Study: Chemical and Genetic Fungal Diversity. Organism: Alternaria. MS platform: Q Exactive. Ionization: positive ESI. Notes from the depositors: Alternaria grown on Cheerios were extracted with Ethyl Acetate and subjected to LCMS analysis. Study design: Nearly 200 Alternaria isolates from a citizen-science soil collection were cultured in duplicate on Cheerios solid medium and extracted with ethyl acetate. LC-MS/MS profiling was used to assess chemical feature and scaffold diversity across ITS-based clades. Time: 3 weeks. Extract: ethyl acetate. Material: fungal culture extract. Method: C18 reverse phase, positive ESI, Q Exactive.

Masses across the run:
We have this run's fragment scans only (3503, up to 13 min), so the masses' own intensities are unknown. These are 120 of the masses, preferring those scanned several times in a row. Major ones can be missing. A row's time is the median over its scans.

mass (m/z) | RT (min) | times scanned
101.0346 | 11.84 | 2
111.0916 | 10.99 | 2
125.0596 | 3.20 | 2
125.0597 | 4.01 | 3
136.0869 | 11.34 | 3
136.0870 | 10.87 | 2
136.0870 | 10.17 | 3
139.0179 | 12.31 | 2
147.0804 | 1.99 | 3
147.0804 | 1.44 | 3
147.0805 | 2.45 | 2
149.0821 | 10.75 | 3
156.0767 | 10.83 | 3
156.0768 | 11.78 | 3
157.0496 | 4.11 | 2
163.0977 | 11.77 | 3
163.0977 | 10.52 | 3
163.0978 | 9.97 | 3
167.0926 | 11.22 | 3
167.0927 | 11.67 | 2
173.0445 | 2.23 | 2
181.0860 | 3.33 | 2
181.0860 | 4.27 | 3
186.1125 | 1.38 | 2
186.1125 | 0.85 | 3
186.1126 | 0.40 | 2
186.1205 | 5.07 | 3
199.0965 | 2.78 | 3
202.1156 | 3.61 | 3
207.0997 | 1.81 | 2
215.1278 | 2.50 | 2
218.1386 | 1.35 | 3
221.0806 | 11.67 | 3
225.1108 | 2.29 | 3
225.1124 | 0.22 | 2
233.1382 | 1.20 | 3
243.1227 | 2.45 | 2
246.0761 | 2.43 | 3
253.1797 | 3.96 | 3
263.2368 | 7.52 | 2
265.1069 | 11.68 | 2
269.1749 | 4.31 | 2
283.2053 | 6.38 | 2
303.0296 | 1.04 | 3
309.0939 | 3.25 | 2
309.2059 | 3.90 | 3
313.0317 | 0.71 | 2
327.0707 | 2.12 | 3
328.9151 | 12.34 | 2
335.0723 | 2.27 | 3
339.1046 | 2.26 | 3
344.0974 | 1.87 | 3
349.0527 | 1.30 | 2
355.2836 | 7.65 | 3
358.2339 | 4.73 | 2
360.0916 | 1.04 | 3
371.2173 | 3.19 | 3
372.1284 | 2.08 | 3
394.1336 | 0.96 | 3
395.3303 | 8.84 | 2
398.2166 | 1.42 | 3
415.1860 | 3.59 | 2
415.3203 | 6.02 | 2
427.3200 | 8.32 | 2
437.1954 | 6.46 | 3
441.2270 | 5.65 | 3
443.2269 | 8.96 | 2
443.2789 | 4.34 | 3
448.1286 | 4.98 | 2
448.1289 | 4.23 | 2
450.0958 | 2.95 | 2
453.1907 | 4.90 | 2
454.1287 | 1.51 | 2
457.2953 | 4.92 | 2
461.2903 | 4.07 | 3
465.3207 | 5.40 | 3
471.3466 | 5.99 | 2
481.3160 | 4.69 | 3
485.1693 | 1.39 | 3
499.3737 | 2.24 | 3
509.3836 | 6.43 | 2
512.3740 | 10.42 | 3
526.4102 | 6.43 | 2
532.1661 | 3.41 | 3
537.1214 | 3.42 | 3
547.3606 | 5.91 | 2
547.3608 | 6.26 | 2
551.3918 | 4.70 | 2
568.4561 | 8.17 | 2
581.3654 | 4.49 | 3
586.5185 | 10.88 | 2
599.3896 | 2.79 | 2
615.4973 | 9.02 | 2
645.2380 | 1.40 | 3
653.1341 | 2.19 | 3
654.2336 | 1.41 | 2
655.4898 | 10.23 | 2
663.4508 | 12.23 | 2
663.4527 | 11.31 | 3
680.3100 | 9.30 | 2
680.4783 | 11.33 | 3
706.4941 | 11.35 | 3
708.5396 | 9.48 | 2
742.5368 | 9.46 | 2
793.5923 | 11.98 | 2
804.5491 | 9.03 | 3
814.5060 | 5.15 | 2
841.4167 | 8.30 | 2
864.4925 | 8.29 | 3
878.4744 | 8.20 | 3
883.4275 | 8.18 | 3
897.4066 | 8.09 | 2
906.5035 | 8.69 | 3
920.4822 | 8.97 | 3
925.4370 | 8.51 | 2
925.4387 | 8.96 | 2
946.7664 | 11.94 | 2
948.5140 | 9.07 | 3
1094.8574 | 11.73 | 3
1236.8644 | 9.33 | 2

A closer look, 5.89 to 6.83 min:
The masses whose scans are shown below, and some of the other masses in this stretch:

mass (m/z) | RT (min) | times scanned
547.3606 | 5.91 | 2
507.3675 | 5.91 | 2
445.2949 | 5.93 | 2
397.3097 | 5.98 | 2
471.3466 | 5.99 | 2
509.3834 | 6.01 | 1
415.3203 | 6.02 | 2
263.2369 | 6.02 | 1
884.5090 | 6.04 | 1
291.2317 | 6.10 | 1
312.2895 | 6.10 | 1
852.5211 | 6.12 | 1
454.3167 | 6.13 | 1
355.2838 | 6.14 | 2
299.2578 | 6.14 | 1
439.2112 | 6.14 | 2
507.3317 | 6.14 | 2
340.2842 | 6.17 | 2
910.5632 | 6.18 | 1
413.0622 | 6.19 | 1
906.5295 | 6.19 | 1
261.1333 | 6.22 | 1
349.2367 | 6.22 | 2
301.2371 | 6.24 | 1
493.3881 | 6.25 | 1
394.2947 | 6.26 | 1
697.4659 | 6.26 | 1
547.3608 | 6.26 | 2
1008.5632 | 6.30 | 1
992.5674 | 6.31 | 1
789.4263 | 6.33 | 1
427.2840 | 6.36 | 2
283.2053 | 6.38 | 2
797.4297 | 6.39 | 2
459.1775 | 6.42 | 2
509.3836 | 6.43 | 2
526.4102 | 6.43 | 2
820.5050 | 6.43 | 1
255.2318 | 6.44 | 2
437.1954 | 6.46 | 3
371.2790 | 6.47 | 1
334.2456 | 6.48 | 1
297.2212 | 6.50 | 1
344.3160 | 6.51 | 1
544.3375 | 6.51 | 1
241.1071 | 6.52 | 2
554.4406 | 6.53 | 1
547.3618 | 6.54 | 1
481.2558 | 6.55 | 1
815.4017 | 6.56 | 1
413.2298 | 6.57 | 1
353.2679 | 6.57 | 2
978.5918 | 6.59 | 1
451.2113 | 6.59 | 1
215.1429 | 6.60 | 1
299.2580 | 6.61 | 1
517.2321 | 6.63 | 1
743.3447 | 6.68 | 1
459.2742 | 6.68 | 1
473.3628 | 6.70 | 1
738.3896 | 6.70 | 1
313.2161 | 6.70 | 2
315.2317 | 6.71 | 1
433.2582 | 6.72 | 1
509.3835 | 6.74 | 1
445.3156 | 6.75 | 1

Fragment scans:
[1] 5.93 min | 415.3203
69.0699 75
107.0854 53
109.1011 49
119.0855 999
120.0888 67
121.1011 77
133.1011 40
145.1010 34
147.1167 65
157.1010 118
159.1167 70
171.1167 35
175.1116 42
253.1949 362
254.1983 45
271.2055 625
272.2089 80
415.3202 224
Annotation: C27H42O3, [M+H]+: diosgenin or an isomer (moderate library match). CC1CCC2(OC1)OC1CC3C4CC=C5CC(O)CCC5(C)C4CCC3(C)C1C2C. (Prenol lipids).
Peak assignments: 107.0854 = C8H11+; 109.1011 = C8H13+; 119.0855 = C9H11+; 133.1011 = C10H13+; 145.1010 = C11H13+; 147.1167 = C11H15+; 157.1010 = C12H13+; 159.1167 = C12H15+; 171.1167 = C13H15+; 175.1116 = C12H15O+; 253.1949 = C19H25+; 271.2055 = C19H27O+; 415.3202 = C27H43O3+ precursor

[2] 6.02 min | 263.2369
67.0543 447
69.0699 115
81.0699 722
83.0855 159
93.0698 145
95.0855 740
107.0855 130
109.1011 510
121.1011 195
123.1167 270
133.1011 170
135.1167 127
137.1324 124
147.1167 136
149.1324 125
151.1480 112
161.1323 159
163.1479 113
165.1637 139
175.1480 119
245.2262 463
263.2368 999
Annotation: The ion is C18H31O+. Likely class: Fatty Acyls.
Peak assignments: 67.0543 = C5H7+; 69.0699 = C5H9+; 81.0699 = C6H9+; 83.0855 = C6H11+; 93.0698 = C7H9+; 95.0855 = C7H11+; 107.0855 = C8H11+; 109.1011 = C8H13+; 123.1167 = C9H15+; 133.1011 = C10H13+; 135.1167 = C10H15+; 137.1324 = C10H17+; 147.1167 = C11H15+; 149.1324 = C11H17+; 151.1480 = C11H19+; 161.1323 = C12H17+; 163.1479 = C12H19+; 165.1637 = C12H21+; 175.1480 = C13H19+; 245.2262 = C18H29+; 263.2368 = C18H31O+ precursor

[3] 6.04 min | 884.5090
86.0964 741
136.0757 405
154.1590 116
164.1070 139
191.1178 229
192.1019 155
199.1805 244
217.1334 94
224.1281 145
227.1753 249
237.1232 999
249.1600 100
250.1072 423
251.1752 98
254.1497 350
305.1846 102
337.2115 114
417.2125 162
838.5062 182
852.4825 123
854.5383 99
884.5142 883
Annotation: Precursor loses CH4O to 852.4825. Low-mass fragments fit 164.1070 C10H14NO+, 154.1590 C10H20N+, 136.0757 C8H10NO+, 86.0964 C5H12N+. No confident formula. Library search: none.

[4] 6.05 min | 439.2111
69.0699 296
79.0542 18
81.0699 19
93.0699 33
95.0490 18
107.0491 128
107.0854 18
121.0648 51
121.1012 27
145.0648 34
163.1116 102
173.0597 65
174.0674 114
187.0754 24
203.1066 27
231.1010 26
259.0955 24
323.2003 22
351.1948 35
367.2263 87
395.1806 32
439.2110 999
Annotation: Ion C26H31O6+, likely [M+H]+ of C26H30O6; structure open.
Candidates for C26H30O6 [M+H]+, with the chance of each: CCC(C)C=CC=CC=CC(=O)C=C(O)C1=C2CC3=C(COC(C)C3)C(=O)C2(C)OC1=O (in silico), p=0.10; not listed, p=0.90
Peak assignments: 69.0699 = C5H9+; 79.0542 = C6H7+; 81.0699 = C6H9+; 93.0699 = C7H9+; 95.0490 = C6H7O+; 107.0491 = C7H7O+; 107.0854 = C8H11+; 121.0648 = C8H9O+; 145.0648 = C10H9O+; 163.1116 = C11H15O+; 173.0597 = C11H9O2+; 174.0674 = C11H10O2+•; 187.0754 = C12H11O2+; 203.1066 = C13H15O2+; 231.1010 = C14H15O3+; 259.0955 = C15H15O4+; 323.2003 = C22H27O2+; 351.1948 = C23H27O3+; 367.2263 = C24H31O3+; 439.2110 = C26H31O6+ precursor

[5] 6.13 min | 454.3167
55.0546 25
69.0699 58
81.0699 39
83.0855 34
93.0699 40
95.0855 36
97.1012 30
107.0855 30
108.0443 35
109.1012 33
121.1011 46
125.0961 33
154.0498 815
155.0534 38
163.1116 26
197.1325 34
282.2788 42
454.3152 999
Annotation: Tentative composition C25H44NO6+. Another ion of the same compound would help confirm this.
Peak assignments: 69.0699 = C5H9+; 81.0699 = C6H9+; 83.0855 = C6H11+; 93.0699 = C7H9+; 95.0855 = C7H11+; 108.0443 = C6H6NO+; 109.1012 = C8H13+; 125.0961 = C8H13O+; 154.0498 = C7H8NO3+; 197.1325 = C15H17+; 282.2788 = C18H36NO+; 454.3152 = C25H44NO6+ precursor

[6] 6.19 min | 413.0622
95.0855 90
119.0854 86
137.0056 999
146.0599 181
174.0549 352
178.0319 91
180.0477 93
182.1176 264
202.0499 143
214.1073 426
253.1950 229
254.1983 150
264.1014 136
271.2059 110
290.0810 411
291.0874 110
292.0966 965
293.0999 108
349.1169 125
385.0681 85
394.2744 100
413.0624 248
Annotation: Ranked ion formulas (unconfirmed): C20H17N2O4S2+, score 0.58. The first would be C20H16N2O4S2 as [M+H]+. Under C20H17N2O4S2+: assigned product ions: 385.0681 C19H17N2O3S2+, 292.0966 C18H14NO3+, 290.0810 C18H12NO3+, 264.1014 C17H14NO2+, 202.0499 C11H8NO3+, 180.0477 C9H10NOS+, 178.0319 C9H8NOS+, 174.0549 C10H8NO2+, 146.0599 C9H8NO+, 137.0056 C7H5OS+, 119.0854 C9H11+. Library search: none.

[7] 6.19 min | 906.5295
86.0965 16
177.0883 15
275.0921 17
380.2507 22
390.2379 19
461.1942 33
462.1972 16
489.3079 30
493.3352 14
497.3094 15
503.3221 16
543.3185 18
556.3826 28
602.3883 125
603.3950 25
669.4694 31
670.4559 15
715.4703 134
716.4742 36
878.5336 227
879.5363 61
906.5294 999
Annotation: Precursor loses CO to 878.5336. Low-mass fragments fit 86.0965 C5H12N+. No confident formula. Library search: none.

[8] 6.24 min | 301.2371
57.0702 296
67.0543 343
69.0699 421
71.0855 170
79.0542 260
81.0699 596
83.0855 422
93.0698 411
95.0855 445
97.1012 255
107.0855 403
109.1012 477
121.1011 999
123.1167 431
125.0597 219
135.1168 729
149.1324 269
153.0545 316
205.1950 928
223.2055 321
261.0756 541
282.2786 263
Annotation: Ion C17H33O4+, likely [M+H]+ of C17H32O4; structure open.
Peak assignments: 57.0702 = C4H9+; 67.0543 = C5H7+; 69.0699 = C5H9+; 71.0855 = C5H11+; 79.0542 = C6H7+; 81.0699 = C6H9+; 83.0855 = C6H11+; 93.0698 = C7H9+; 95.0855 = C7H11+; 97.1012 = C7H13+; 107.0855 = C8H11+; 109.1012 = C8H13+; 123.1167 = C9H15+; 125.0597 = C7H9O2+; 135.1168 = C10H15+; 149.1324 = C11H17+; 205.1950 = C15H25+; 223.2055 = C15H27O+

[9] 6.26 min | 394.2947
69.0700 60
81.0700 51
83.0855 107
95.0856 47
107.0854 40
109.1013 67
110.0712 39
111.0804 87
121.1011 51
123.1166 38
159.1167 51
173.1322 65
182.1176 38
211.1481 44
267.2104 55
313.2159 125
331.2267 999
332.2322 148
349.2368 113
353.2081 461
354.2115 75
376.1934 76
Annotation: Ion C23H40NO4+, likely [M+NH4]+ of C23H36O4; structure open.
Peak assignments: 69.0700 = C5H9+; 81.0700 = C6H9+; 83.0855 = C6H11+; 95.0856 = C7H11+; 109.1013 = C8H13+; 111.0804 = C7H11O+; 159.1167 = C12H15+; 173.1322 = C13H17+; 211.1481 = C16H19+; 267.2104 = C20H27+; 313.2159 = C21H29O2+; 331.2267 = C21H31O3+; 349.2368 = C21H33O4+

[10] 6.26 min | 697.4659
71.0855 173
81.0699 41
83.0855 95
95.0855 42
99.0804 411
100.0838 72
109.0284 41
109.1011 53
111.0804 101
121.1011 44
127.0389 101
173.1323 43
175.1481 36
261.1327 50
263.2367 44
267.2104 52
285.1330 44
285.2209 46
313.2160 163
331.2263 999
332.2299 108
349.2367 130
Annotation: Low-mass fragments fit 127.0389 C6H7O3+, 111.0804 C7H11O+, 109.1011 C8H13+, 99.0804 C6H11O+, 83.0855 C6H11+, 71.0855 C5H11+. Ranked ion formulas (unconfirmed): C42H65O8+, score 0.50. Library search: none.

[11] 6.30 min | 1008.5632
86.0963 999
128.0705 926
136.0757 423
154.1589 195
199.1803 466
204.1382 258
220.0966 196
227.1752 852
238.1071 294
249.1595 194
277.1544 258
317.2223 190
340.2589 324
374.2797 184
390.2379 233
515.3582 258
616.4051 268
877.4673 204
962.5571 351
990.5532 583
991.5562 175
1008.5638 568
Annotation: Precursor loses H2O to 990.5532, CH2O2 to 962.5571. Low-mass fragments fit 154.1589 C10H20N+, 136.0757 C8H10NO+, 128.0705 C6H10NO2+, 86.0963 C5H12N+. No confident formula. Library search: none.

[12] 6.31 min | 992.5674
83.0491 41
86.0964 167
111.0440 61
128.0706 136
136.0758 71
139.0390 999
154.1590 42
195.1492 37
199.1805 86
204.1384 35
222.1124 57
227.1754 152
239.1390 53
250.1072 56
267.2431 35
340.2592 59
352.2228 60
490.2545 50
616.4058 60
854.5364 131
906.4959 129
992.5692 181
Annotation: Low-mass fragments fit 139.0390 C7H7O3+, 136.0758 C8H10NO+, 128.0706 C6H10NO2+, 111.0440 C6H7O2+, 86.0964 C5H12N+. No confident formula. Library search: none.

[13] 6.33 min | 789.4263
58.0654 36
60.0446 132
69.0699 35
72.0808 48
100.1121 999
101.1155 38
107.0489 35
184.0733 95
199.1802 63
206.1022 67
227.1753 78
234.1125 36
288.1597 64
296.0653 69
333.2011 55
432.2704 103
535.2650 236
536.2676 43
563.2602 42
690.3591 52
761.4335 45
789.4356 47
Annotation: Low-mass fragments fit 100.1121 C6H14N+, 60.0446 C2H6NO+. No confident formula. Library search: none.

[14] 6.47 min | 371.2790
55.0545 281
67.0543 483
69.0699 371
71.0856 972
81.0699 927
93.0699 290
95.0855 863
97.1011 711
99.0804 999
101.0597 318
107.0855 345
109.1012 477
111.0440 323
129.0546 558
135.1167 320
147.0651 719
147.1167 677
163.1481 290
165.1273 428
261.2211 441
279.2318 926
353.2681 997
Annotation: Tentatively the lipid MG 18:2;O (C21H38O5, [M+H]+).
Peak assignments: 55.0545 = C4H7+; 67.0543 = C5H7+; 69.0699 = C5H9+; 71.0856 = C5H11+; 81.0699 = C6H9+; 93.0699 = C7H9+; 95.0855 = C7H11+; 97.1011 = C7H13+; 99.0804 = C6H11O+; 101.0597 = C5H9O2+; 107.0855 = C8H11+; 109.1012 = C8H13+; 111.0440 = C6H7O2+; 129.0546 = C6H9O3+; 135.1167 = C10H15+; 147.0651 = C6H11O4+; 147.1167 = C11H15+; 163.1481 = C12H19+; 165.1273 = C11H17O+; 261.2211 = C18H29O+; 279.2318 = C18H31O2+; 353.2681 = C21H37O4+

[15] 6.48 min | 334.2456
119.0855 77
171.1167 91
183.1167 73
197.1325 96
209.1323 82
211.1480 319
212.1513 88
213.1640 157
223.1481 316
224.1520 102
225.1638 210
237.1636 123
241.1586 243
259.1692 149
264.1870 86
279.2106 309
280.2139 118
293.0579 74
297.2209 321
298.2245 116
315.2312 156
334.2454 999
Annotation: Low-mass fragments fit 119.0855 C9H11+. No confident formula. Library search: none.

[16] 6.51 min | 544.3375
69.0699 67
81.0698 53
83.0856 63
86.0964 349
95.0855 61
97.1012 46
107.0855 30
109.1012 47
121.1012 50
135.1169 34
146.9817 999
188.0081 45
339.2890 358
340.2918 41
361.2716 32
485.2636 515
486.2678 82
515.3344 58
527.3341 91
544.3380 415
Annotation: Probably LPC 18:1, C26H52NO7P, as [M+Na]+.
Peak assignments: 69.0699 = C5H9+; 81.0698 = C6H9+; 83.0856 = C6H11+; 86.0964 = C5H12N+; 95.0855 = C7H11+; 97.1012 = C7H13+; 109.1012 = C8H13+; 146.9817 = C2H5NaO4P+; 188.0081 = C4H8NNaO4P+; 339.2890 = C21H39O3+; 485.2636 = C23H43NaO7P+; 544.3380 = C26H52NNaO7P+ precursor

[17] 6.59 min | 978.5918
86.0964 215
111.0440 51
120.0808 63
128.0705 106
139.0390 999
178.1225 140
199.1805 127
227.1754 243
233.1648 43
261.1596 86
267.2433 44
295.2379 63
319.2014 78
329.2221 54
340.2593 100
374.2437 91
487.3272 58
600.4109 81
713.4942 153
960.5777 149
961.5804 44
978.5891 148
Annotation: Low-mass fragments fit 139.0390 C7H7O3+, 128.0705 C6H10NO2+, 120.0808 C8H10N+, 111.0440 C6H7O2+, 86.0964 C5H12N+. No confident formula. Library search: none.

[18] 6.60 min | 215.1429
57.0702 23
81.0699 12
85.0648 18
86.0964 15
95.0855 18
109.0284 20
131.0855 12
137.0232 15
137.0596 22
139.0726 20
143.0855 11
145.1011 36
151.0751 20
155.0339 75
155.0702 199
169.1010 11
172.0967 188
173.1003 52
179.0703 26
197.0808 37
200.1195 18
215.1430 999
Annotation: The ion is C15H19O+. May be an in-source fragment.

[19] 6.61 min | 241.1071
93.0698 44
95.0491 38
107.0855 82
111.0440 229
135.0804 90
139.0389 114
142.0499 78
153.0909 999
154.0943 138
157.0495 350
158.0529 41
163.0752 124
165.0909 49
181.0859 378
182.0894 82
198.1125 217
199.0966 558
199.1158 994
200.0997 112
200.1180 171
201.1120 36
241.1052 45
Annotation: Ion C12H17O5+, likely [M+H]+ of C12H16O5; structure open.
Peak assignments: 93.0698 = C7H9+; 107.0855 = C8H11+; 111.0440 = C6H7O2+; 135.0804 = C9H11O+; 139.0389 = C7H7O3+; 153.0909 = C9H13O2+; 157.0495 = C7H9O4+; 163.0752 = C10H11O2+; 165.0909 = C10H13O2+; 181.0859 = C10H13O3+; 199.0966 = C10H15O4+; 241.1052 = C12H17O5+ precursor

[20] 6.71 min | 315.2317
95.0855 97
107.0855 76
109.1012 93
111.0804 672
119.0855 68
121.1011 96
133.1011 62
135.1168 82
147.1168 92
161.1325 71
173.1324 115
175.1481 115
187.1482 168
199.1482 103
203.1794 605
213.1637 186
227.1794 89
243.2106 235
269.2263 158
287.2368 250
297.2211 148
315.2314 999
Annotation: The ion is C21H31O2+.
Peak assignments: 95.0855 = C7H11+; 107.0855 = C8H11+; 109.1012 = C8H13+; 111.0804 = C7H11O+; 119.0855 = C9H11+; 133.1011 = C10H13+; 135.1168 = C10H15+; 147.1168 = C11H15+; 161.1325 = C12H17+; 173.1324 = C13H17+; 175.1481 = C13H19+; 187.1482 = C14H19+; 199.1482 = C15H19+; 203.1794 = C15H23+; 213.1637 = C16H21+; 227.1794 = C17H23+; 243.2106 = C18H27+; 269.2263 = C20H29+; 287.2368 = C20H31O+; 297.2211 = C21H29O+; 315.2314 = C21H31O2+ precursor

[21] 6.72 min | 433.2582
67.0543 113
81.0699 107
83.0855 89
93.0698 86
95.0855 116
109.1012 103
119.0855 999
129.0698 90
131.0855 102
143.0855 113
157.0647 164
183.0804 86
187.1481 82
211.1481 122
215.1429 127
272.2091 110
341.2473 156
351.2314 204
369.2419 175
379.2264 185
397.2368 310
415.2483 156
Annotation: The ion is C25H37O6+.
Peak assignments: 67.0543 = C5H7+; 81.0699 = C6H9+; 83.0855 = C6H11+; 93.0698 = C7H9+; 95.0855 = C7H11+; 109.1012 = C8H13+; 119.0855 = C9H11+; 129.0698 = C10H9+; 131.0855 = C10H11+; 143.0855 = C11H11+; 157.0647 = C11H9O+; 183.0804 = C13H11O+; 187.1481 = C14H19+; 211.1481 = C16H19+; 215.1429 = C15H19O+; 341.2473 = C23H33O2+; 351.2314 = C24H31O2+; 369.2419 = C24H33O3+; 379.2264 = C25H31O3+; 397.2368 = C25H33O4+; 415.2483 = C25H35O5+

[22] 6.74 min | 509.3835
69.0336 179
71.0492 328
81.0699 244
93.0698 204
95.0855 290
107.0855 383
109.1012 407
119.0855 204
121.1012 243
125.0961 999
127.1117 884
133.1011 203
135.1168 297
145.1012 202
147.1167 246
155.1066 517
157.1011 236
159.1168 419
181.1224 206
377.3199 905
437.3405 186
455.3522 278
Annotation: Tentatively 2alpha,3beta,12alpha,21,24(R),25-Hexahydroxylanost-8-ene, CC(C)(O)C(O)CCC(CO)C1CCC2(C)C3=C(CC(O)C12C)C1(C)CC(O)C(O)C(C)(C)C1CC3 or a related isomer (C30H52O6, [M+H]+).
Candidates for C30H52O6 [M+H]+, with the chance of each: 2alpha,3beta,12alpha,21,24(R),25-Hexahydroxylanost-8-ene, CC(C)(O)C(O)CCC(CO)C1CCC2(C)C3=C(CC(O)C12C)C1(C)CC(O)C(O)C(C)(C)C1CC3, p=0.19; not listed, p=0.81
Peak assignments: 69.0336 = C4H5O+; 71.0492 = C4H7O+; 81.0699 = C6H9+; 93.0698 = C7H9+; 95.0855 = C7H11+; 107.0855 = C8H11+; 109.1012 = C8H13+; 119.0855 = C9H11+; 125.0961 = C8H13O+; 127.1117 = C8H15O+; 133.1011 = C10H13+; 135.1168 = C10H15+; 145.1012 = C11H13+; 147.1167 = C11H15+; 155.1066 = C9H15O2+; 157.1011 = C12H13+; 159.1168 = C12H15+; 181.1224 = C11H17O2+; 377.3199 = C28H41+; 437.3405 = C30H45O2+; 455.3522 = C30H47O3+

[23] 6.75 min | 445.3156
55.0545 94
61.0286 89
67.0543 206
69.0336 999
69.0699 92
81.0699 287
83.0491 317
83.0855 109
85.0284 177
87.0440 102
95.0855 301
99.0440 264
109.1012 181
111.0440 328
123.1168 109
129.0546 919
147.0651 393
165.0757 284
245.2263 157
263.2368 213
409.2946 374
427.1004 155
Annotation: Tentatively the lipid FA 18:2 ester of mannitol (C24H44O7, [M+H]+).
Peak assignments: 55.0545 = C4H7+; 61.0286 = C2H5O2+; 67.0543 = C5H7+; 69.0336 = C4H5O+; 69.0699 = C5H9+; 81.0699 = C6H9+; 83.0491 = C5H7O+; 83.0855 = C6H11+; 85.0284 = C4H5O2+; 87.0440 = C4H7O2+; 95.0855 = C7H11+; 99.0440 = C5H7O2+; 109.1012 = C8H13+; 111.0440 = C6H7O2+; 123.1168 = C9H15+; 129.0546 = C6H9O3+; 147.0651 = C6H11O4+; 165.0757 = C6H13O5+; 263.2368 = C18H31O+; 409.2946 = C24H41O5+

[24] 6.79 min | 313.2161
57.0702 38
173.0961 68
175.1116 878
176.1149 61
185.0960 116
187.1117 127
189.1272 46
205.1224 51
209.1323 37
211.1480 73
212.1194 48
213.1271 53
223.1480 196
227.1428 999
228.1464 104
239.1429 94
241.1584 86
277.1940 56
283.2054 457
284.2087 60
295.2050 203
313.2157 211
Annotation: The ion is C21H29O2+.
Peak assignments: 173.0961 = C12H13O+; 175.1116 = C12H15O+; 185.0960 = C13H13O+; 187.1117 = C13H15O+; 189.1272 = C13H17O+; 205.1224 = C13H17O2+; 211.1480 = C16H19+; 213.1271 = C15H17O+; 223.1480 = C17H19+; 227.1428 = C16H19O+; 239.1429 = C17H19O+; 241.1584 = C17H21O+; 277.1940 = C21H25+; 283.2054 = C20H27O+; 295.2050 = C21H27O+; 313.2157 = C21H29O2+ precursor

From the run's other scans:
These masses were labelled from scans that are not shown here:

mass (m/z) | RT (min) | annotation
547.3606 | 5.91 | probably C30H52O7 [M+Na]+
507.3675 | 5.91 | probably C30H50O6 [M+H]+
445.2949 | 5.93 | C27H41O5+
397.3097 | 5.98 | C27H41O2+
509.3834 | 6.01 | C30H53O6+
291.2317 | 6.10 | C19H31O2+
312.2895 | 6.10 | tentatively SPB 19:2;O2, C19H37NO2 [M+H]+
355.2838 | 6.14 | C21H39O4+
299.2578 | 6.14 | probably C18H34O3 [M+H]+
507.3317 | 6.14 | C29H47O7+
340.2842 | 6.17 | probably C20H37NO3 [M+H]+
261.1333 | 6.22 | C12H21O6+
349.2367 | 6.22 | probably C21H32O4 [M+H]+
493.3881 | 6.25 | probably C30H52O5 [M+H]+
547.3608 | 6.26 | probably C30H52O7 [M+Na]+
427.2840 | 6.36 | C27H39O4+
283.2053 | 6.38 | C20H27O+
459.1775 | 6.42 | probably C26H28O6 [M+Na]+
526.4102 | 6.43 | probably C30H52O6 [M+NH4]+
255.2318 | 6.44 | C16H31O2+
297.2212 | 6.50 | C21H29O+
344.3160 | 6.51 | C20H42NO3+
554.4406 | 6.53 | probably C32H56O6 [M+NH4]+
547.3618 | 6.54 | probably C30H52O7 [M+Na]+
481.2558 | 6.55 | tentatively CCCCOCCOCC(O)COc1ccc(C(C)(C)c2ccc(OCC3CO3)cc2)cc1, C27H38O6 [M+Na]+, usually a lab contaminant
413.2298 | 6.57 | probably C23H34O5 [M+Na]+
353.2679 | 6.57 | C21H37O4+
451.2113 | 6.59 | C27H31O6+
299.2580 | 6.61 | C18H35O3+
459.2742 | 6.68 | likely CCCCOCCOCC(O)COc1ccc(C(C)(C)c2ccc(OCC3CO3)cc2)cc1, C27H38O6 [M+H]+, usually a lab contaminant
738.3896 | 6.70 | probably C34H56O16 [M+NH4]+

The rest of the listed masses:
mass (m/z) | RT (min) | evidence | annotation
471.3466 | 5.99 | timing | probably [M+H-2H2O]+ of the molecule that gives 507.3675 (C30H50O6)
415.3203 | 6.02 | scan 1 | tentatively diosgenin or an isomer, C27H42O3 [M+H]+
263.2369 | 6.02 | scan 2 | C18H31O+
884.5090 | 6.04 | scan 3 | not assigned
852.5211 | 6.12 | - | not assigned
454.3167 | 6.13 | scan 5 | tentatively C25H44NO6+
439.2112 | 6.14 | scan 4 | probably C26H30O6 [M+H]+
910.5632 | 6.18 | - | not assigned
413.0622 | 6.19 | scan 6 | not assigned
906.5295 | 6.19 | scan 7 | not assigned
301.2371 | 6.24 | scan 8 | probably C17H32O4 [M+H]+
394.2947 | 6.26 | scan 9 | probably C23H36O4 [M+NH4]+
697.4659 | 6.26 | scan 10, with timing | probably [2M+H]+ of the molecule that gives 349.2367 (C21H32O4)
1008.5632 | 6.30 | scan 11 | not assigned
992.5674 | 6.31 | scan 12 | not assigned
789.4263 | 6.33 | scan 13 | not assigned
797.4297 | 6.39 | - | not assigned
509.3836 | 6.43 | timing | probably [M+H]+ of the molecule that gives 526.4102 (C30H52O6)
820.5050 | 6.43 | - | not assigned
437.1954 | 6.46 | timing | probably [M+H]+ of the molecule that gives 459.1775 (C26H28O6)
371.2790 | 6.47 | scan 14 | tentatively MG 18:2;O, C21H38O5 [M+H]+
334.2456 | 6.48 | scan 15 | not assigned
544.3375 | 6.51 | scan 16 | likely LPC 18:1, C26H52NO7P [M+Na]+
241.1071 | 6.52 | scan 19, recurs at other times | probably C12H16O5 [M+H]+ (perhaps background, or a peak's tail)
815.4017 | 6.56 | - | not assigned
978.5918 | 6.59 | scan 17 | not assigned
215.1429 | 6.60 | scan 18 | probably C15H19O+
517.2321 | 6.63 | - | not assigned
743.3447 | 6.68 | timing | probably [M+Na]+ of the molecule that gives 738.3896 (C34H56O16)
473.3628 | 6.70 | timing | probably [M+H-2H2O]+ of the molecule that gives 509.3835 (C30H52O6)
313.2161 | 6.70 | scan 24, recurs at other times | C21H29O2+ (perhaps background, or a peak's tail)
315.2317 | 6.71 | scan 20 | C21H31O2+
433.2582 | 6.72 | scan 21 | C25H37O6+
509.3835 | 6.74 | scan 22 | tentatively 2alpha,3beta,12alpha,21,24(R),25-Hexahydroxylanost-8-ene or an isomer, C30H52O6 [M+H]+
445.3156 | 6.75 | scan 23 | tentatively FA 18:2 ester of mannitol, C24H44O7 [M+H]+

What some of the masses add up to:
- At 5.91 min, 2 masses probably come from one molecule, C30H50O6: 507.3675 [M+H]+ and 471.3466 [M+H-2H2O]+.
- At 6.22 min, 2 masses probably come from one molecule, C21H32O4: 349.2367 [M+H]+ and 697.4659 [2M+H]+.
- At 6.42 min, 2 masses probably come from one molecule, C26H28O6: 459.1775 [M+Na]+ and 437.1954 [M+H]+.
- At 6.43 min, 2 masses probably come from one molecule, C30H52O6: 526.4102 [M+NH4]+ and 509.3836 [M+H]+.
- At 6.70 min, 2 masses probably come from one molecule, C34H56O16: 738.3896 [M+NH4]+ and 743.3447 [M+Na]+.
- At 6.74 min, 2 masses probably come from one molecule, tentatively 2alpha,3beta,12alpha,21,24(R),25-Hexahydroxylanost-8-ene or an isomer (C30H52O6): 509.3835 [M+H]+ and 473.3628 [M+H-2H2O]+.